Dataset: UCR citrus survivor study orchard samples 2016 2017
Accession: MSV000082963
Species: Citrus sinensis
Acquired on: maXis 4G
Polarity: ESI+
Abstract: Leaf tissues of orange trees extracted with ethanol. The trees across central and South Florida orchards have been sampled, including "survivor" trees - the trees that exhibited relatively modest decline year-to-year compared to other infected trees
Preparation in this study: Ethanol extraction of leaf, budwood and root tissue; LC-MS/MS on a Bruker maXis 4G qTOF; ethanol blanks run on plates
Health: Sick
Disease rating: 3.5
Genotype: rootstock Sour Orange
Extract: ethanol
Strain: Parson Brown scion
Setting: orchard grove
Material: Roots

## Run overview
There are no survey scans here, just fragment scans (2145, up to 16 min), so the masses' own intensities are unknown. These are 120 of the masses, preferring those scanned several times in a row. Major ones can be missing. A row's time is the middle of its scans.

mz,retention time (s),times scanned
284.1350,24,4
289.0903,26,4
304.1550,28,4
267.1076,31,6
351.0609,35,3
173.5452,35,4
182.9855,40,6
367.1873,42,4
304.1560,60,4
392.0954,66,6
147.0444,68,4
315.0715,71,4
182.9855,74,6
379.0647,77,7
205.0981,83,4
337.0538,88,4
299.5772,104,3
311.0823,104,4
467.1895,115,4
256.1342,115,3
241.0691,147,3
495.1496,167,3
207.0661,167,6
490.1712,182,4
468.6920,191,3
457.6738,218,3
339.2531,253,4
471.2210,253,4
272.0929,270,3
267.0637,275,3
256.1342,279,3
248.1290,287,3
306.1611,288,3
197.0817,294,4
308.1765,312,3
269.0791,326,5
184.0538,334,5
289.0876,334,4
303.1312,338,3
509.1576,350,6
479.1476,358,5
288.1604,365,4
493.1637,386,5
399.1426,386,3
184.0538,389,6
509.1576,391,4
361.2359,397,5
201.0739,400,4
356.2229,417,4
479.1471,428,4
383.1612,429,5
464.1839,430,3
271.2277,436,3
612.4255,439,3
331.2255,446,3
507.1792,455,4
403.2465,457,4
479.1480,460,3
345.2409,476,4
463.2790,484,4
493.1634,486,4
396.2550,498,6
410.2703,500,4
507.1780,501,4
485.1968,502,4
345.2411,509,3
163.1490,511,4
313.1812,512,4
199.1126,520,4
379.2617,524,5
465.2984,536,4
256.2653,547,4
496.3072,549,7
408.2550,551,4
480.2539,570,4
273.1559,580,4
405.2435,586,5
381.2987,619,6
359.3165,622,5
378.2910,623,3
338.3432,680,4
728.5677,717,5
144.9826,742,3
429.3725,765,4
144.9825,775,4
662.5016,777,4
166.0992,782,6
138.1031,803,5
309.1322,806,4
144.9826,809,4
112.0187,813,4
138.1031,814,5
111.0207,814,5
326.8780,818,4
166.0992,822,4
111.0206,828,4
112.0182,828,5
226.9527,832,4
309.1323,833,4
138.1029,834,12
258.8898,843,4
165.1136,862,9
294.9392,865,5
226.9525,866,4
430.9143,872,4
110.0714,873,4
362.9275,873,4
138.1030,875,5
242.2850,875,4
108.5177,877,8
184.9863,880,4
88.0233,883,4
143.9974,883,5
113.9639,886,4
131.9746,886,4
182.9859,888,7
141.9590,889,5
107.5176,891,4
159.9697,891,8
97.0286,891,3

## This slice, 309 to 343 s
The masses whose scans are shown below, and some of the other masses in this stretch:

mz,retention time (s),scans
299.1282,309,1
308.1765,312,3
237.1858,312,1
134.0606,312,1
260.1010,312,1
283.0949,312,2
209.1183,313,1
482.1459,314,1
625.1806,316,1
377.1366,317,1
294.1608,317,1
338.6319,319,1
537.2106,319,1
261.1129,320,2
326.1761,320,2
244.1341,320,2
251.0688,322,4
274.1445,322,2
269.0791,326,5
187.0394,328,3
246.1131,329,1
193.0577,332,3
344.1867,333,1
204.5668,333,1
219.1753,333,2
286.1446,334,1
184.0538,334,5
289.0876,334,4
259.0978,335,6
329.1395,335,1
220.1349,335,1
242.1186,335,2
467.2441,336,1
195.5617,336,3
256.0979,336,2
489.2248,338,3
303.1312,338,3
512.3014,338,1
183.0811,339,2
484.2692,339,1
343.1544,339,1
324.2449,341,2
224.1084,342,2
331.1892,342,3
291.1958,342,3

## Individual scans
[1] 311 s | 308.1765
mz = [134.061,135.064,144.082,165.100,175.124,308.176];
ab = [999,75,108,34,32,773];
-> Likely Evodiamide, CNc1ccccc1C(=O)N(C)CCc1c[nH]c2ccccc12 (C19H21N3O, [M+H]+).
Peaks:
  m/z 308.176 precursor
  m/z 144.082 C10H10N+
  m/z 134.061 C8H8NO+
Structure candidates for C19H21N3O [M+H]+, most likely first:
  Evodiamide, CNc1ccccc1C(=O)N(C)CCc1c[nH]c2ccccc12, p=74%
  none of these, p=26%

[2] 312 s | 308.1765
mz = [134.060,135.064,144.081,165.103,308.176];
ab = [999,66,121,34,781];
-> Likely Evodiamide, CNc1ccccc1C(=O)N(C)CCc1c[nH]c2ccccc12 (C19H21N3O, [M+H]+).
Peaks:
  m/z 308.176 precursor
  m/z 144.081 C10H10N+
  m/z 134.060 C8H8NO+
Structure candidates for C19H21N3O [M+H]+, most likely first:
  Evodiamide, CNc1ccccc1C(=O)N(C)CCc1c[nH]c2ccccc12, p=74%
  none of these, p=26%

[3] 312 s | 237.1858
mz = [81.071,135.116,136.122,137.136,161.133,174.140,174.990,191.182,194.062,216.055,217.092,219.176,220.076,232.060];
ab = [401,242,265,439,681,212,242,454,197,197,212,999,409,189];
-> Ion formula C15H25O2+; adduct and structure open.

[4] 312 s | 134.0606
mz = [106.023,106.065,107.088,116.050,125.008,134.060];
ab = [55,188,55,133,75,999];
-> Ion formula C8H8NO+; adduct and structure open. May be an in-source fragment.
Peaks:
  m/z 134.060 precursor
  m/z 116.050 C8H6N+
  m/z 106.065 C7H8N+

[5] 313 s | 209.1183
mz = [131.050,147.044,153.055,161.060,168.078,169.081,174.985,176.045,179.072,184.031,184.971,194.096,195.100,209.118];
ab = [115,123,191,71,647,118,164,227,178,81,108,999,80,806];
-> C12H17O3+; most likely C12H16O3 as [M+H]+. No structure assigned.
Peaks:
  m/z 209.118 precursor
  m/z 179.072 C10H11O3+
  m/z 161.060 C10H9O2+
  m/z 153.055 C8H9O3+
  m/z 147.044 C9H7O2+
  m/z 131.050 C9H7O+
Structure candidates for C12H16O3 [M+H]+, most likely first:
  Elemicin, C=CCc1cc(OC)c(OC)c(OC)c1, p=53%
  gamma-Asarone, C=CCc1cc(OC)c(OC)cc1OC, p=15%
  1,2,3-trimethoxy-4-prop-2-enylbenzene, C=CCc1ccc(OC)c(OC)c1OC, p=5%
  none of these, p=27%

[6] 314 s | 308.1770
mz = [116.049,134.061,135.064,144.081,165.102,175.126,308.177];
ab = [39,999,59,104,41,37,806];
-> Likely Evodiamide, CNc1ccccc1C(=O)N(C)CCc1c[nH]c2ccccc12 (C19H21N3O, [M+H]+).
Peaks:
  m/z 308.177 precursor
  m/z 165.102 C9H13N2O+
  m/z 144.081 C10H10N+
  m/z 134.061 C8H8NO+
Structure candidates for C19H21N3O [M+H]+, most likely first:
  Evodiamide, CNc1ccccc1C(=O)N(C)CCc1c[nH]c2ccccc12, p=74%
  none of these, p=26%

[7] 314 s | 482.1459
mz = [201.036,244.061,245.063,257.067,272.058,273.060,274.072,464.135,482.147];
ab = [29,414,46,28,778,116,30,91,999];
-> C25H24NO9+; most likely C25H23NO9 as [M+H]+. No structure assigned.
Peaks:
  m/z 482.147 precursor
  m/z 464.135 C25H22NO8+
  m/z 272.058 C14H10NO5+
  m/z 244.061 C13H10NO4+

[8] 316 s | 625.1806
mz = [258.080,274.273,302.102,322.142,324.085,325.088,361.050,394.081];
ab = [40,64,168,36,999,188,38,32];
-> Ion formula C32H30N2NaO10+; adduct and structure open.

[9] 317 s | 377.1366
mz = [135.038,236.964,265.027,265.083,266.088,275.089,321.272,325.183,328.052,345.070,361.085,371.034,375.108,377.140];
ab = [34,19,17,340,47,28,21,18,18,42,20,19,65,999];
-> C21H22NaO5+; most likely C21H22O5 as [M+Na]+. No structure assigned. A better scan would help confirm this.
Peaks:
  m/z 377.140 precursor
  m/z 275.089 C13H16NaO5+
  m/z 265.083 C15H14NaO3+

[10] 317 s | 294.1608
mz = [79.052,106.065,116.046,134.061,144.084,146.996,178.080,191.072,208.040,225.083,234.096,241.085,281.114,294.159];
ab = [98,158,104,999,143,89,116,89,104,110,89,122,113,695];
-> C18H20N3O+; most likely C18H19N3O as [M+H]+. No structure assigned.
Peaks:
  m/z 294.159 precursor
  m/z 134.061 C8H8NO+
  m/z 106.065 C7H8N+
Structure candidates for C18H19N3O [M+H]+, most likely first:
  N-[2-(1H-indol-3-yl)ethyl]-2-(methylamino)benzamide, CNc1ccccc1C(=O)NCCc1c[nH]c2ccccc12, p=34%
  N-[2-(1H-indol-2-yl)ethyl]-2-(methylamino)benzamide, CNc1ccccc1C(=O)NCCc1cc2ccccc2[nH]1, p=5%
  none of these, p=61%

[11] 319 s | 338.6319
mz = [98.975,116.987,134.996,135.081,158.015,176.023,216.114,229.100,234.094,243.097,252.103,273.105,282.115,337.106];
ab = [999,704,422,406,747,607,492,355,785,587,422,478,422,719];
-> Not annotated.

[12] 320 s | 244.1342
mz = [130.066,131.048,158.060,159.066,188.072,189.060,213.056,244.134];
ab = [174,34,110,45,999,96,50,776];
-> Ion formula C15H18NO2+; adduct and structure open. A better scan would help confirm this.
Peaks:
  m/z 244.134 precursor
  m/z 188.072 C11H10NO2+
  m/z 158.060 C10H8NO+
  m/z 130.066 C9H8N+
Structure candidates for C15H17NO2 [M+H]+, most likely first:
  Atanine, COc1c(CC=C(C)C)c(=O)[nH]c2ccccc12, p=10%
  2-methoxy-3-(3-methylbut-2-enyl)-1H-quinolin-4-one, COc1[nH]c2ccccc2c(=O)c1CC=C(C)C, p=4%
  Cc1ccc2c(c1)cc(C=O)c(=O)n2CC(C)C, p=3%
  none of these, p=83%

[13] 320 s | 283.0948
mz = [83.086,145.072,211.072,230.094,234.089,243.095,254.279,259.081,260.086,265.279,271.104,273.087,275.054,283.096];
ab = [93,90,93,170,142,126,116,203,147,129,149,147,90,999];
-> Ion formula C15H16NaO4+; adduct and structure open. This ion alone may not settle the call.

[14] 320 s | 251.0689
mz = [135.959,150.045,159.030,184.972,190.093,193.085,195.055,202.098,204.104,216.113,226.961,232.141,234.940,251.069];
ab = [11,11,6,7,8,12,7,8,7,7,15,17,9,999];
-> Best ion formula, uncertain: C14H12NaO3+. A better scan would help confirm this.

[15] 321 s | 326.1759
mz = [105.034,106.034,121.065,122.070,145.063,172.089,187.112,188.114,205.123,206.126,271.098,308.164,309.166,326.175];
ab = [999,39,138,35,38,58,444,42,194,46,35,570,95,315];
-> C20H24NO3+; most likely C20H23NO3 as [M+H]+. No structure assigned.
Peaks:
  m/z 326.175 precursor
  m/z 308.164 C20H22NO2+
  m/z 205.123 C13H17O2+
  m/z 187.112 C13H15O+
  m/z 121.065 C8H9O+
  m/z 105.034 C7H5O+

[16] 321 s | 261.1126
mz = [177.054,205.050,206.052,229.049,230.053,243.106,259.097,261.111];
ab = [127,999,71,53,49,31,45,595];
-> C15H17O4+; most likely C15H16O4 as [M+H]+. No structure assigned. A better scan would help confirm this.
Peaks:
  m/z 261.111 precursor
  m/z 205.050 C11H9O4+
  m/z 177.054 C10H9O3+

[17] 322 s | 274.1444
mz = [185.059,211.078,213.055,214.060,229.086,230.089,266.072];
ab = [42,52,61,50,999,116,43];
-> Best ion formula, uncertain: C16H20NO3+. A better scan would help confirm this.
Peaks:
  m/z 229.086 C14H13O3+
  m/z 185.059 C12H9O2+

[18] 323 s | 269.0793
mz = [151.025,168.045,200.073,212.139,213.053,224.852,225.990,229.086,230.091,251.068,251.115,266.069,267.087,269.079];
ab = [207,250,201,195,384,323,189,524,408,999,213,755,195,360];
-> Best ion formula, uncertain: C14H14NaO4+. A better scan would help confirm this. Much of the strong signal is not assigned to this ion.

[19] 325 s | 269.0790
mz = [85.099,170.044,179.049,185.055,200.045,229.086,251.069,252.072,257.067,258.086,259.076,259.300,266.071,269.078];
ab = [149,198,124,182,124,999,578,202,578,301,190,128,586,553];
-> Best ion formula, uncertain: C14H14NaO4+. A better scan would help confirm this. Much of the strong signal is not assigned to this ion.

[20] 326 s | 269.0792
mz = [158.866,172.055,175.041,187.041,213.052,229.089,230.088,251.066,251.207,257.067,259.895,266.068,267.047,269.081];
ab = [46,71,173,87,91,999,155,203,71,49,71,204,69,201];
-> Best ion formula, uncertain: C14H14NaO4+. A better scan would help confirm this. Much of the strong signal is not assigned to this ion.

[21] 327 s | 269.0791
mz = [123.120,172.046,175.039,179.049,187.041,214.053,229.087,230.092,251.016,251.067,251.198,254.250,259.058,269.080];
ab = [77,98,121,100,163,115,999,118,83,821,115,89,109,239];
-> Best ion formula, uncertain: C14H14NaO4+. A better scan would help confirm this.
Peaks:
  m/z 269.080 precursor
  m/z 251.067 C14H12NaO3+
  m/z 229.087 C14H13O3+
  m/z 187.041 C11H7O3+
  m/z 175.039 C10H7O3+

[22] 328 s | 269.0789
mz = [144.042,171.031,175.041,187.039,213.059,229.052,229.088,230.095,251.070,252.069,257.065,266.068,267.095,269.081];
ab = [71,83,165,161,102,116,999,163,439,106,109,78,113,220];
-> C14H14NaO4+; most likely C14H14O4 as [M+Na]+. No structure assigned. A better scan would help confirm this.
Peaks:
  m/z 269.081 precursor
  m/z 251.070 C14H12NaO3+
  m/z 229.088 C14H13O3+
  m/z 187.039 C11H7O3+

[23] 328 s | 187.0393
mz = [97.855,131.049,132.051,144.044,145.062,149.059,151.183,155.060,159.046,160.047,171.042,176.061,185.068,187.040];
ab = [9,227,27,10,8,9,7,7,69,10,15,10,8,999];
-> C11H7O3+; most likely C11H6O3 as [M+H]+. No structure assigned. A better scan would help confirm this.
Peaks:
  m/z 187.040 precursor
  m/z 159.046 C10H7O2+
  m/z 131.049 C9H7O+
Structure candidates for C11H6O3 [M+H]+, most likely first:
  angelicin, O=c1ccc2ccc3occc3c2o1, p=18%
  Pseudoisopsoralen, O=c1ccc2ccc3ccoc3c2o1, p=9%
  Psoralen, O=c1ccc2cc3ccoc3cc2o1, p=7%
  pyrano[3,2-b][1]benzofuran-2-one, O=c1ccc2oc3ccccc3c2o1, p=7%
  furo[2,3-f]chromen-9-one, O=c1ccoc2ccc3ccoc3c12, p=6%
  none of these, p=53%

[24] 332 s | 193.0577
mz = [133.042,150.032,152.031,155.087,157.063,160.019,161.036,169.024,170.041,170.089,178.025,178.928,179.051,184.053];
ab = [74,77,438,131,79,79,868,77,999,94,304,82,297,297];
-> Likely calcium adduct ion: CaC6H17O2S+.

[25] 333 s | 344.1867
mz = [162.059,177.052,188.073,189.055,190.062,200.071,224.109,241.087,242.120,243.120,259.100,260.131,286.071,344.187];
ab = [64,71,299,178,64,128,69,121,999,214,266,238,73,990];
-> Ion formula C20H26NO4+; adduct and structure open. Likely class: Quinolines and derivatives.
Peaks:
  m/z 344.187 precursor
  m/z 242.120 C15H16NO2+
  m/z 241.087 C15H13O3+
  m/z 224.109 C15H14NO+
  m/z 200.071 C12H10NO2+
  m/z 189.055 C11H9O3+

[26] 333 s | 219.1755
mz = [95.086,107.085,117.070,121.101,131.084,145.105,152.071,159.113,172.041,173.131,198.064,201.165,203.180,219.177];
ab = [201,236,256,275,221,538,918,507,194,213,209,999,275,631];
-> Neutral losses: H2O to 201.165. Fragments with one fitting formula: 117.070 C9H9+, 95.086 C7H11+.

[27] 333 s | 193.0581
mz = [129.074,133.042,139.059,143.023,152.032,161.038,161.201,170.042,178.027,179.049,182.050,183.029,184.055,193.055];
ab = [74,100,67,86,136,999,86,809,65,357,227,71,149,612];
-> Likely calcium adduct ion: CaC6H17O2S+.

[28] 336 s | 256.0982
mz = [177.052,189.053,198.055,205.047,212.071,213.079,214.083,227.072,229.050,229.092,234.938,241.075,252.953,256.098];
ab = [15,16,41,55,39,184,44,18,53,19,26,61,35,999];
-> Best ion formula, uncertain: C15H14NO3+.
Peaks:
  m/z 256.098 precursor
  m/z 227.072 C14H11O3+
  m/z 212.071 C13H10NO2+
  m/z 198.055 C12H8NO2+

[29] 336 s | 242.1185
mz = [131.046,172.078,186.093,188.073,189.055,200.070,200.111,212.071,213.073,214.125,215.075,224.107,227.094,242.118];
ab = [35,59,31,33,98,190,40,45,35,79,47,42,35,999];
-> C15H16NO2+; most likely C15H15NO2 as [M+H]+. No structure assigned.

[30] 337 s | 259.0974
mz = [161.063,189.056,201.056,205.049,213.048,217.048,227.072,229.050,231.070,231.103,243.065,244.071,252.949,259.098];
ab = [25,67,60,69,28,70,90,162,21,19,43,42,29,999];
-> C15H15O4+; most likely C15H14O4 as [M+H]+. No structure assigned.
Peaks:
  m/z 259.098 precursor
  m/z 243.065 C14H11O4+
  m/z 231.103 C14H15O3+
  m/z 229.050 C13H9O4+
  m/z 227.072 C14H11O3+
  m/z 205.049 C11H9O4+
  m/z 201.056 C12H9O3+
  m/z 189.056 C11H9O3+
Structure candidates for C15H14O4 [M+H]+, most likely first:
  Xanthoxyletin, COc1c2c(cc3oc(=O)ccc13)OC(C)(C)C=C2, p=24%
  5-Methoxyseselin, COc1cc2c(c3oc(=O)ccc13)C=CC(C)(C)O2, p=7%
  none of these, p=69%

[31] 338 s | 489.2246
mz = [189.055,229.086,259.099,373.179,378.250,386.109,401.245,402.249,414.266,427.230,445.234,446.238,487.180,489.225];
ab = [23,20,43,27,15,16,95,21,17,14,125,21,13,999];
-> C28H34NaO6+; most likely C28H34O6 as [M+Na]+. No structure assigned.
Peaks:
  m/z 489.225 precursor
  m/z 445.234 C27H34NaO4+
  m/z 259.099 C15H15O4+
  m/z 189.055 C11H9O3+

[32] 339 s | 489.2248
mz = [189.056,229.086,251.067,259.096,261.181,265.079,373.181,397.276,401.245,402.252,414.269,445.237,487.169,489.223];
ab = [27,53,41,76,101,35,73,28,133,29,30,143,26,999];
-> C28H34NaO6+; most likely C28H34O6 as [M+Na]+. No structure assigned. A better scan would help confirm this.
Peaks:
  m/z 489.223 precursor
  m/z 445.237 C27H34NaO4+
  m/z 401.245 C26H34NaO2+
  m/z 261.181 C15H26NaO2+
  m/z 251.067 C14H12NaO3+
  m/z 189.056 C11H9O3+

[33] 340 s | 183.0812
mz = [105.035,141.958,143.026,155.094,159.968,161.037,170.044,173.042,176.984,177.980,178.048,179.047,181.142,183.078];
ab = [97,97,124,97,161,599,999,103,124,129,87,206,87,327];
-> Ion formula C13H11O+; adduct and structure open. A better scan would help confirm this. Much of the strong signal is not assigned to this ion.

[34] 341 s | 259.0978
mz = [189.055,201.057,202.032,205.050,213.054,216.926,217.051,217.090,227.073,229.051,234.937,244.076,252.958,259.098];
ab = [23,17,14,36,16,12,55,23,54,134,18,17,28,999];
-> Ion formula C15H15O4+; adduct and structure open. A better scan would help confirm this.
Peaks:
  m/z 259.098 precursor
  m/z 229.051 C13H9O4+
  m/z 217.051 C12H9O4+
  m/z 213.054 C13H9O3+
  m/z 205.050 C11H9O4+
  m/z 201.057 C12H9O3+
  m/z 189.055 C11H9O3+
Structure candidates for C15H14O4 [M+H]+, most likely first:
  5-Methoxyseselin, COc1cc2c(c3oc(=O)ccc13)C=CC(C)(C)O2, p=6%
  Xanthoxyletin, COc1c2c(cc3oc(=O)ccc13)OC(C)(C)C=C2, p=5%
  4-methoxy-8,8-dimethylpyrano[2,3-f]chromen-2-one, COc1cc(=O)oc2c3c(ccc12)OC(C)(C)C=C3, p=5%
  none of these, p=84%

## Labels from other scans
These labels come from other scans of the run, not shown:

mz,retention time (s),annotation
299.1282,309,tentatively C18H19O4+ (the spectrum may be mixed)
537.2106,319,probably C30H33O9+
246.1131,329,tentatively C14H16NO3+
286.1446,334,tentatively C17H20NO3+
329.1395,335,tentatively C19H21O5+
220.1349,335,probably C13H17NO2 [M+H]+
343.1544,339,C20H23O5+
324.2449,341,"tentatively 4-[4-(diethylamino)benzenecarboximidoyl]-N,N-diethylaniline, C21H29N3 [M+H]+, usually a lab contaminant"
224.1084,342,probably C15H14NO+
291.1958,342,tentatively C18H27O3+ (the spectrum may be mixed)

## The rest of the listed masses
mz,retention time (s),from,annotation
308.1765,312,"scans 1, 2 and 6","likely Evodiamide, C19H21N3O [M+H]+"
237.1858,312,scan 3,probably C15H25O2+
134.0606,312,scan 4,C8H8NO+
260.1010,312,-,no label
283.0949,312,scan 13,probably C15H16NaO4+
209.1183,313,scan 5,probably C12H16O3 [M+H]+
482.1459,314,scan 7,probably C25H23NO9 [M+H]+
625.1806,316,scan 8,C32H30N2NaO10+
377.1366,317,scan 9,probably C21H22O5 [M+Na]+
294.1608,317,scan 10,probably C18H19N3O [M+H]+
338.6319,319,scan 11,no label
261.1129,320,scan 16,probably C15H16O4 [M+H]+
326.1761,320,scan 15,probably C20H23NO3 [M+H]+
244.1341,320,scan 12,probably C15H18NO2+
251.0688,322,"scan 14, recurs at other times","tentatively C14H12NaO3+ (perhaps background, or a peak's tail)"
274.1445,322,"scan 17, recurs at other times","tentatively C16H20NO3+ (perhaps background, or a peak's tail)"
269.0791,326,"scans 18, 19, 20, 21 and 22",probably C14H14O4 [M+Na]+
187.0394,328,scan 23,probably C11H6O3 [M+H]+
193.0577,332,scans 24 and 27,probably a calcium adduct ion
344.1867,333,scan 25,C20H26NO4+
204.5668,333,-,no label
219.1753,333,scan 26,no label
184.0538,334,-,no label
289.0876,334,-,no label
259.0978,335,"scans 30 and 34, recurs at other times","probably C15H14O4 [M+H]+ (perhaps background, or a peak's tail)"
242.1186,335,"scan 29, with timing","probably C15H15NO2 [M+H]+, though it may just be [M+Na]+ of the molecule that gives 220.1349 (C13H17NO2)"
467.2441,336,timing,probably [M+H]+ of the molecule that gives 489.2248 (C28H34O6)
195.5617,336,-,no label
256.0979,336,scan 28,tentatively C15H14NO3+
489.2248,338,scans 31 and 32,probably C28H34O6 [M+Na]+
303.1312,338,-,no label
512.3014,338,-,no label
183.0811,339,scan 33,probably C13H11O+ (the spectrum may be mixed)
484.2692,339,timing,probably [M+NH4]+ of the molecule that gives 489.2248 (C28H34O6)
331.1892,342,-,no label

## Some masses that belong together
- At 338 s, 3 masses probably come from one molecule, C28H34O6: 489.2248 [M+Na]+, 467.2441 [M+H]+ and 484.2692 [M+NH4]+.